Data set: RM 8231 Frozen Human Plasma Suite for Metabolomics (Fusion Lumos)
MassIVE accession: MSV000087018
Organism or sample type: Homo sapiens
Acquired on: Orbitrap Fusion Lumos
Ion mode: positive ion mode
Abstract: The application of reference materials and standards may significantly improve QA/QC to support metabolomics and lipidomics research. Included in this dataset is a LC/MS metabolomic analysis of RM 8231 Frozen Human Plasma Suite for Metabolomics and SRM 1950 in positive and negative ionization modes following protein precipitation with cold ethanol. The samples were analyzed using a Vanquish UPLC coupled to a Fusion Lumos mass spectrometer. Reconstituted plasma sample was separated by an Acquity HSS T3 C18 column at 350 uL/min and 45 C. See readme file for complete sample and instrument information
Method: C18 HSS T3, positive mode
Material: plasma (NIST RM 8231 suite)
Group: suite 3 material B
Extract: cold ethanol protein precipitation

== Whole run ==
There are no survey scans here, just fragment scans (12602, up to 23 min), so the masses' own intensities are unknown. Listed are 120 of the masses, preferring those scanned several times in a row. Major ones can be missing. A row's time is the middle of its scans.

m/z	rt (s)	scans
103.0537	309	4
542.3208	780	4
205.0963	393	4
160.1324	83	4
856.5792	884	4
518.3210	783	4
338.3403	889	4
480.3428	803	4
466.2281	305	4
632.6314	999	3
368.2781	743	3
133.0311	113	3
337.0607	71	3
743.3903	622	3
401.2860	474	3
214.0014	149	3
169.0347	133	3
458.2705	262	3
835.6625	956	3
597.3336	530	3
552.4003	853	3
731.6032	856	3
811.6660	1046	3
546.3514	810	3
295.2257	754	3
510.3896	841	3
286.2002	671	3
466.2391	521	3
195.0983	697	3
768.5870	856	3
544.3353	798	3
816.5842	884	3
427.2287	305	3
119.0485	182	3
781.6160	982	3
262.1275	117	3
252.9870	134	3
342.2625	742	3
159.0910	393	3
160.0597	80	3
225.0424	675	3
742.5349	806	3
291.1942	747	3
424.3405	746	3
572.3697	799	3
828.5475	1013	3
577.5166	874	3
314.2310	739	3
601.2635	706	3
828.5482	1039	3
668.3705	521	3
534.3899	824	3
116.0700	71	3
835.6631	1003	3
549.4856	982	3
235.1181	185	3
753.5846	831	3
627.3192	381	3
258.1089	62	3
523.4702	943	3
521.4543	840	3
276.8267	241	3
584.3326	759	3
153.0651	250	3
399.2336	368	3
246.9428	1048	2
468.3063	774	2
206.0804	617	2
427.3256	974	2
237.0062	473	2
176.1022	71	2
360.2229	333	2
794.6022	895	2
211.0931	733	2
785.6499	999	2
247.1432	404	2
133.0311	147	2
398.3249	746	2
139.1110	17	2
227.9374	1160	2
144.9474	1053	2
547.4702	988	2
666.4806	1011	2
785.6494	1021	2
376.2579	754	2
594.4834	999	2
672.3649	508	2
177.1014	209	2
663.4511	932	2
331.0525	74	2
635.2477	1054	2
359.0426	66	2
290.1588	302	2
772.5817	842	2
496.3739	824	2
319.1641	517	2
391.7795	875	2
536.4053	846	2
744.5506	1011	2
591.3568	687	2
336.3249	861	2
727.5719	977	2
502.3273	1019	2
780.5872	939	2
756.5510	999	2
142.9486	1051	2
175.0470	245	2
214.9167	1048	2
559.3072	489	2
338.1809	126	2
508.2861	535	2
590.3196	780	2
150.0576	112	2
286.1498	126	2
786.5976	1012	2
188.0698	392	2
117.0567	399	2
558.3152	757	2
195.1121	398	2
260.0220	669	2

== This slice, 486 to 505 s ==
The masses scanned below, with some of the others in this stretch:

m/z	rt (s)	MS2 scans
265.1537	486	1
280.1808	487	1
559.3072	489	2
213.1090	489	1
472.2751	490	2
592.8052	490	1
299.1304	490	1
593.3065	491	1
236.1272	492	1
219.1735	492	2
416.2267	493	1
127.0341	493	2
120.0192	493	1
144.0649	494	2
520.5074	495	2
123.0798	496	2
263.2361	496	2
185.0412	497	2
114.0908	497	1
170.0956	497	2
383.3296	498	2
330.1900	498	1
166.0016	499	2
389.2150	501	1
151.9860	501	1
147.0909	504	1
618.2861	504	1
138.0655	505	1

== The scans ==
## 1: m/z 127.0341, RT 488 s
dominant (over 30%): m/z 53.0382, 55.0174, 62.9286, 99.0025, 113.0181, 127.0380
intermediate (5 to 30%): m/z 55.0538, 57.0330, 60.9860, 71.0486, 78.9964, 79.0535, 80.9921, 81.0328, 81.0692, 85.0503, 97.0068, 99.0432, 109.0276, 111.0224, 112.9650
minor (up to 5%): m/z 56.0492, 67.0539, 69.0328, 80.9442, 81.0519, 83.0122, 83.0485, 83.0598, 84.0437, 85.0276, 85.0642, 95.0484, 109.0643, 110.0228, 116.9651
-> Precursor loses C2H4 to 99.0025, C2H6O to 80.9921. By mass alone: 71.0486 C4H7O+, 57.0330 C3H5O+.

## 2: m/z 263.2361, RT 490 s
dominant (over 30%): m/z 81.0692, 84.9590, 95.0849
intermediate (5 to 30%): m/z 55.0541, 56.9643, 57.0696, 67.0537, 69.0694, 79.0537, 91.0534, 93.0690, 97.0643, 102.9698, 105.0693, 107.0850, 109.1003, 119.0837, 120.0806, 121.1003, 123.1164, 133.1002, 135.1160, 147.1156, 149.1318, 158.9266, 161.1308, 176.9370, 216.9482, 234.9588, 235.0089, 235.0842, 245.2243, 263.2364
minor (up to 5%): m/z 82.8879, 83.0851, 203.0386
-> The ion is C18H31O+. (p = 1.00).
Fragment ions:
55.0541 C4H7+
57.0696 C4H9+
67.0537 C5H7+
69.0694 C5H9+
79.0537 C6H7+
81.0692 C6H9+
83.0851 C6H11+
91.0534 C7H7+
93.0690 C7H9+
95.0849 C7H11+
97.0643 C6H9O+
105.0693 C8H9+
107.0850 C8H11+
109.1003 C8H13+
119.0837 C9H11+
121.1003 C9H13+
123.1164 C9H15+
133.1002 C10H13+
135.1160 C10H15+
147.1156 C11H15+
149.1318 C11H17+
161.1308 C12H17+
245.2243 C18H29+
263.2364 C18H31O+ (precursor)

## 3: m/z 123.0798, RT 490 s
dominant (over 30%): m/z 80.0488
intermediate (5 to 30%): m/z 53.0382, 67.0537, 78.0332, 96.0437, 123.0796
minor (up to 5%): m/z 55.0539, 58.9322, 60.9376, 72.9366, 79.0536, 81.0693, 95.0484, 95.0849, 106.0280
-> Tentative composition C8H11O+. This ion alone may not settle the call. Some main peaks are unassigned, so the spectrum may be mixed.

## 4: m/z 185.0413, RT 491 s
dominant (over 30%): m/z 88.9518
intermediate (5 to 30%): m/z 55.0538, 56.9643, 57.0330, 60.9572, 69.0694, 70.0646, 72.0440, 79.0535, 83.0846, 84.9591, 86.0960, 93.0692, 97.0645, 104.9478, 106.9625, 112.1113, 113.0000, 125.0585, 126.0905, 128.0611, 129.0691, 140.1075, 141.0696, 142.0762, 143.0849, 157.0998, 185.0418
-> By mass alone: 125.0585 C7H9O2+, 57.0330 C3H5O+, 55.0538 C4H7+.

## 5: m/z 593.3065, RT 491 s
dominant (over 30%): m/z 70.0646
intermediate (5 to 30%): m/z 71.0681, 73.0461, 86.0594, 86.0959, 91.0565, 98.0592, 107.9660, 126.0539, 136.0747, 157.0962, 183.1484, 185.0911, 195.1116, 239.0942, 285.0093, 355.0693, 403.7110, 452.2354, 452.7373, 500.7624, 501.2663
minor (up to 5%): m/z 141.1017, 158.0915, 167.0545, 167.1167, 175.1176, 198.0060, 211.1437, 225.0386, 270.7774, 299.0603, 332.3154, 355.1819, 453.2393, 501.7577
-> By mass alone: 157.0962 C7H13N2O2+, 136.0747 C8H10NO+, 126.0539 C6H8NO2+, 98.0592 C5H8NO+, 86.0959 C5H12N+, 86.0594 C4H8NO+, 70.0646 C4H8N+. Possible markers: 70.0646 (proline immonium).

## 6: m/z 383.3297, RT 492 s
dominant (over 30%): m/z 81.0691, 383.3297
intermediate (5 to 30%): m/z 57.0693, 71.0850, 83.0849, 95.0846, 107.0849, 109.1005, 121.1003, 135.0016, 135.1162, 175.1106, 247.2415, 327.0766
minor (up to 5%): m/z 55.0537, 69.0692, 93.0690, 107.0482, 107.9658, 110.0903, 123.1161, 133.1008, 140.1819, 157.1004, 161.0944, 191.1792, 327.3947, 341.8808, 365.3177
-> Tentatively 3,5-cholestadien-7-one, CC(C)CCCC(C)C1CCC2C3C(=O)C=C4C=CCCC4(C)C3CCC12C or a related isomer (C27H42O, [M+H]+). (p = 0.51). Likely class: Steroids and steroid derivatives.
Fragment ions:
55.0537 C4H7+
57.0693 C4H9+
69.0692 C5H9+
71.0850 C5H11+
81.0691 C6H9+
83.0849 C6H11+
93.0690 C7H9+
95.0846 C7H11+
107.0482 C7H7O+
107.0849 C8H11+
109.1005 C8H13+
121.1003 C9H13+
123.1161 C9H15+
133.1008 C10H13+
135.1162 C10H15+
157.1004 C12H13+
161.0944 C11H13O+
175.1106 C12H15O+
365.3177 C27H41+
383.3297 C27H43O+ (precursor)
Structure candidates for C27H42O [M+H]+, most likely first:
3,5-cholestadien-7-one, CC(C)CCCC(C)C1CCC2C3C(=O)C=C4C=CCCC4(C)C3CCC12C (41%)
CC(C)CCCC(C)C1CCC2C3=CC=C4CC(=O)CCC4(C)C3CCC21C (20%)
CC(C)CCCC(C)C1CCC2C3=CC(=O)C4CC=CCC4(C)C3CCC21C (6%)
other (33%)

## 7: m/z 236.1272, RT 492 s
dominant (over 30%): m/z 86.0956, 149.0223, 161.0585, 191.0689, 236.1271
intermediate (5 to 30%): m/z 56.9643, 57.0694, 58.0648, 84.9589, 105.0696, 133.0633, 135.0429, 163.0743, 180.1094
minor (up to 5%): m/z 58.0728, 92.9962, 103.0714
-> Ion C13H18NO3+, likely [M+H]+ of C13H17NO3; structure open. (p = 0.99).
Fragment ions:
57.0694 C4H9+
58.0648 C3H8N+
86.0956 C5H12N+
105.0696 C8H9+
133.0633 C9H9O+
135.0429 C8H7O2+
149.0223 C8H5O3+
161.0585 C10H9O2+
163.0743 C10H11O2+
191.0689 C11H11O3+
236.1271 C13H18NO3+ (precursor)
Structure candidates for C13H17NO3 [M+H]+, most likely first:
Dibutylone, CCC(C(=O)c1ccc2c(c1)OCO2)N(C)C (49%)
Eutylone, CCNC(CC)C(=O)c1ccc2c(c1)OCO2 (12%)
other (39%)

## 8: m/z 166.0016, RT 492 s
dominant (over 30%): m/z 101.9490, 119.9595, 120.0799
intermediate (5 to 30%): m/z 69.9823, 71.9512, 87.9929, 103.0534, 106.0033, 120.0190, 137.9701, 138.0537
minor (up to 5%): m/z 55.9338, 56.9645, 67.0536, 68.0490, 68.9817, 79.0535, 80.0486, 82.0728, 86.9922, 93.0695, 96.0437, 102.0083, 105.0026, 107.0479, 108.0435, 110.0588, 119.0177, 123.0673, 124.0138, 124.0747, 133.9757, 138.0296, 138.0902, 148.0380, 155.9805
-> Precursor loses C2H4 to 137.9701, C2H6O to 119.9595.

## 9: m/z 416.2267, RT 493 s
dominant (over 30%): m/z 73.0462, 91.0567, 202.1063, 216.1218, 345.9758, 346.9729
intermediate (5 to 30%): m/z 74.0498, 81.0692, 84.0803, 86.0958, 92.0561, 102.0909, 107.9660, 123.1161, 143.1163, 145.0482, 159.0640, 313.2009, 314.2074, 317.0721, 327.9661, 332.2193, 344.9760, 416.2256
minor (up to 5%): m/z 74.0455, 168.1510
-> By mass alone: 159.0640 C7H11O4+, 143.1163 C7H15N2O+, 123.1161 C9H15+, 102.0909 C5H12NO+, 86.0958 C5H12N+, 84.0803 C5H10N+, 81.0692 C6H9+.

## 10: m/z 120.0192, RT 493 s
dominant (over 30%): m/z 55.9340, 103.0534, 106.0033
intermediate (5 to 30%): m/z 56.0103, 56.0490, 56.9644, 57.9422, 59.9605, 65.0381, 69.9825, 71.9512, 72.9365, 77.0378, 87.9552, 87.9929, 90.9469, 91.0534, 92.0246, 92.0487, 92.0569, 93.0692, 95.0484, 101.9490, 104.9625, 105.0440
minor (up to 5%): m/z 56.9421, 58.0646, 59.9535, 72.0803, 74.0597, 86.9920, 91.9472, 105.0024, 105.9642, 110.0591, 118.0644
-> Precursor loses CH4O to 87.9929. By mass alone: 65.0381 C5H5+, 56.0490 C3H6N+.

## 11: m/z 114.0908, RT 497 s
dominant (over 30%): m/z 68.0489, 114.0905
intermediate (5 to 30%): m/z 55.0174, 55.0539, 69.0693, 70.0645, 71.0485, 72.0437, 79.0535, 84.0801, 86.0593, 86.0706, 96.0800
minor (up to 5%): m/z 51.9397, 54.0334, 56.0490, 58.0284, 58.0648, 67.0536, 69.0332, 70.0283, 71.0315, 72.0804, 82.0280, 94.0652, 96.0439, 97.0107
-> The ion is C6H12NO+. (p = 1.00).
Fragment ions:
54.0334 C3H4N+
55.0174 C3H3O+
55.0539 C4H7+
56.0490 C3H6N+
58.0284 C2H4NO+
58.0648 C3H8N+
67.0536 C5H7+
68.0489 C4H6N+
69.0332 C4H5O+
69.0693 C5H9+
70.0283 C3H4NO+
70.0645 C4H8N+
71.0485 C4H7O+
72.0437 C3H6NO+
72.0804 C4H10N+
79.0535 C6H7+
84.0801 C5H10N+
86.0593 C4H8NO+
96.0800 C6H10N+
114.0905 C6H12NO+ (precursor)

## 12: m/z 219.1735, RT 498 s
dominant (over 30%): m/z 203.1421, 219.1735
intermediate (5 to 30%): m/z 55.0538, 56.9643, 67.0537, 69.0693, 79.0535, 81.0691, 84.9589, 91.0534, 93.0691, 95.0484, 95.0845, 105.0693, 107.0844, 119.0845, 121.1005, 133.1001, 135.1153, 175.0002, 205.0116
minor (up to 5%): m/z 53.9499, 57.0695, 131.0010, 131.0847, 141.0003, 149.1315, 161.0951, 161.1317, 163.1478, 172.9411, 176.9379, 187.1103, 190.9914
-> The ion is C15H23O+. (p = 1.00).
Fragment ions:
55.0538 C4H7+
57.0695 C4H9+
67.0537 C5H7+
69.0693 C5H9+
79.0535 C6H7+
81.0691 C6H9+
91.0534 C7H7+
93.0691 C7H9+
95.0484 C6H7O+
95.0845 C7H11+
105.0693 C8H9+
107.0844 C8H11+
119.0845 C9H11+
121.1005 C9H13+
131.0847 C10H11+
133.1001 C10H13+
135.1153 C10H15+
149.1315 C11H17+
161.0951 C11H13O+
161.1317 C12H17+
163.1478 C12H19+
203.1421 C14H19O+
219.1735 C15H23O+ (precursor)
Structure candidates, most likely first:
3,5-Di-tert-butyl-4-hydroxybenzyl alcohol, CC(C)(C)c1cc(CO)cc(C(C)(C)C)c1O as [M+H-H2O]+ (19%)
Muurolladie-3-One, CC1=CC2C(CC1=O)C(C)=CCC2C(C)C as [M+H]+ (4%)
other (77%)

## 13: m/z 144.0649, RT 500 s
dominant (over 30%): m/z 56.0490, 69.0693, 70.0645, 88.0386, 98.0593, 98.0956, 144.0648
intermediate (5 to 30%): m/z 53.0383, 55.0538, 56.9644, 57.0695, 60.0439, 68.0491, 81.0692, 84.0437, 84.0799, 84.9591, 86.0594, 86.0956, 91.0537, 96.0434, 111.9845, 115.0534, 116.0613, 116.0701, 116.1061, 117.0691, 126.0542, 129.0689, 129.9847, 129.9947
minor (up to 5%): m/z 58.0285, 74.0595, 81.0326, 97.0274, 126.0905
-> The ion is C6H10NO3+. (p = 0.98).
Fragment ions:
53.0383 C4H5+
55.0538 C4H7+
56.0490 C3H6N+
57.0695 C4H9+
58.0285 C2H4NO+
60.0439 C2H6NO+
68.0491 C4H6N+
69.0693 C5H9+
70.0645 C4H8N+
74.0595 C3H8NO+
81.0326 C5H5O+
84.0437 C4H6NO+
86.0594 C4H8NO+
88.0386 C3H6NO2+
96.0434 C5H6NO+
97.0274 C5H5O2+
98.0593 C5H8NO+
116.0701 C5H10NO2+
126.0542 C6H8NO2+
144.0648 C6H10NO3+ (precursor)

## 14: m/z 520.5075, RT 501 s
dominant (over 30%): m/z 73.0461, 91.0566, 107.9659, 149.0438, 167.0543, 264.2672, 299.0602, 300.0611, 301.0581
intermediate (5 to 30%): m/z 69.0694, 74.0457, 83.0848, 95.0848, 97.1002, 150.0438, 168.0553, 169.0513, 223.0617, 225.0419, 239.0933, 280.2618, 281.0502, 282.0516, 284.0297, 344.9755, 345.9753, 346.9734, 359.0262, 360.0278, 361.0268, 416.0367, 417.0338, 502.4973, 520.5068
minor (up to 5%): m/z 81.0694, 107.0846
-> Fragments are those of a ceramide. Mass fits Cer 18:1;O2/16:0, C34H67NO3, as [M+H-H2O]+. Double-bond positions are not determined.
Fragment ions:
69.0694 C5H9+
81.0694 C6H9+
83.0848 C6H11+
95.0848 C7H11+
97.1002 C7H13+
107.0846 C8H11+
264.2672 C18H34N+
280.2618 C18H34NO+
520.5068 C34H66NO2+ (precursor)

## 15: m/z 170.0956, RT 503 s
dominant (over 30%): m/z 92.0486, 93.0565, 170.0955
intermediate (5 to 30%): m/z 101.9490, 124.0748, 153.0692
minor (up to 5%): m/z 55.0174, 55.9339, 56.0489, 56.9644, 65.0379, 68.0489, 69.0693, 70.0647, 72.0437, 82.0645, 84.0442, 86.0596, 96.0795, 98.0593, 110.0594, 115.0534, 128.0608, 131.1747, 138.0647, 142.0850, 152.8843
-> The ion is C12H12N+. (p = 1.00).
Fragment ions:
65.0379 C5H5+
82.0645 C5H8N+
92.0486 C6H6N+
93.0565 C6H7N+•
115.0534 C9H7+
153.0692 C12H9+
170.0955 C12H12N+ (precursor)

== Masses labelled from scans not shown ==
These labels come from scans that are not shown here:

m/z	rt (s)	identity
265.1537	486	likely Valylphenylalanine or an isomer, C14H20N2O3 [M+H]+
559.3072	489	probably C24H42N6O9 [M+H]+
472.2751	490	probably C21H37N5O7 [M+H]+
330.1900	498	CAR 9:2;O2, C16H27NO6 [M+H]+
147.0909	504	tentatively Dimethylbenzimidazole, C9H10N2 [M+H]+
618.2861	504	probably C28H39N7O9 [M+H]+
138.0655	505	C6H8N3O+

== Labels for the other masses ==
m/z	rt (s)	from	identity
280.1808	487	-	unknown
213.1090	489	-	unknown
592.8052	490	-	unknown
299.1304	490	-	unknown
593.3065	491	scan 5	unknown
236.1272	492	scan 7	probably C13H17NO3 [M+H]+
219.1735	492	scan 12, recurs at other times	C15H23O+ (perhaps background, or a peak's tail)
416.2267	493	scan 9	unknown
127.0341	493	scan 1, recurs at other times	unknown (perhaps background, or a peak's tail)
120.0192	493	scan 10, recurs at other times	unknown (perhaps background, or a peak's tail)
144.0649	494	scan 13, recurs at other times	C6H10NO3+ (perhaps background, or a peak's tail)
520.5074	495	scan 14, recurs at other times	Cer 18:1;O2/16:0, C34H67NO3 [M+H-H2O]+ (perhaps background, or a peak's tail)
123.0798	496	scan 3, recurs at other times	tentatively C8H11O+ (the spectrum may be mixed) (perhaps background, or a peak's tail)
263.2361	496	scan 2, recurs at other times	C18H31O+ (perhaps background, or a peak's tail)
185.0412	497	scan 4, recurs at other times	unknown (perhaps background, or a peak's tail)
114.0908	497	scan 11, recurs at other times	C6H12NO+ (perhaps background, or a peak's tail)
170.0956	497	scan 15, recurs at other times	C12H12N+ (perhaps background, or a peak's tail)
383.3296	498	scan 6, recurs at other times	tentatively 3,5-cholestadien-7-one or an isomer, C27H42O [M+H]+ (perhaps background, or a peak's tail)
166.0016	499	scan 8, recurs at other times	unknown (perhaps background, or a peak's tail)
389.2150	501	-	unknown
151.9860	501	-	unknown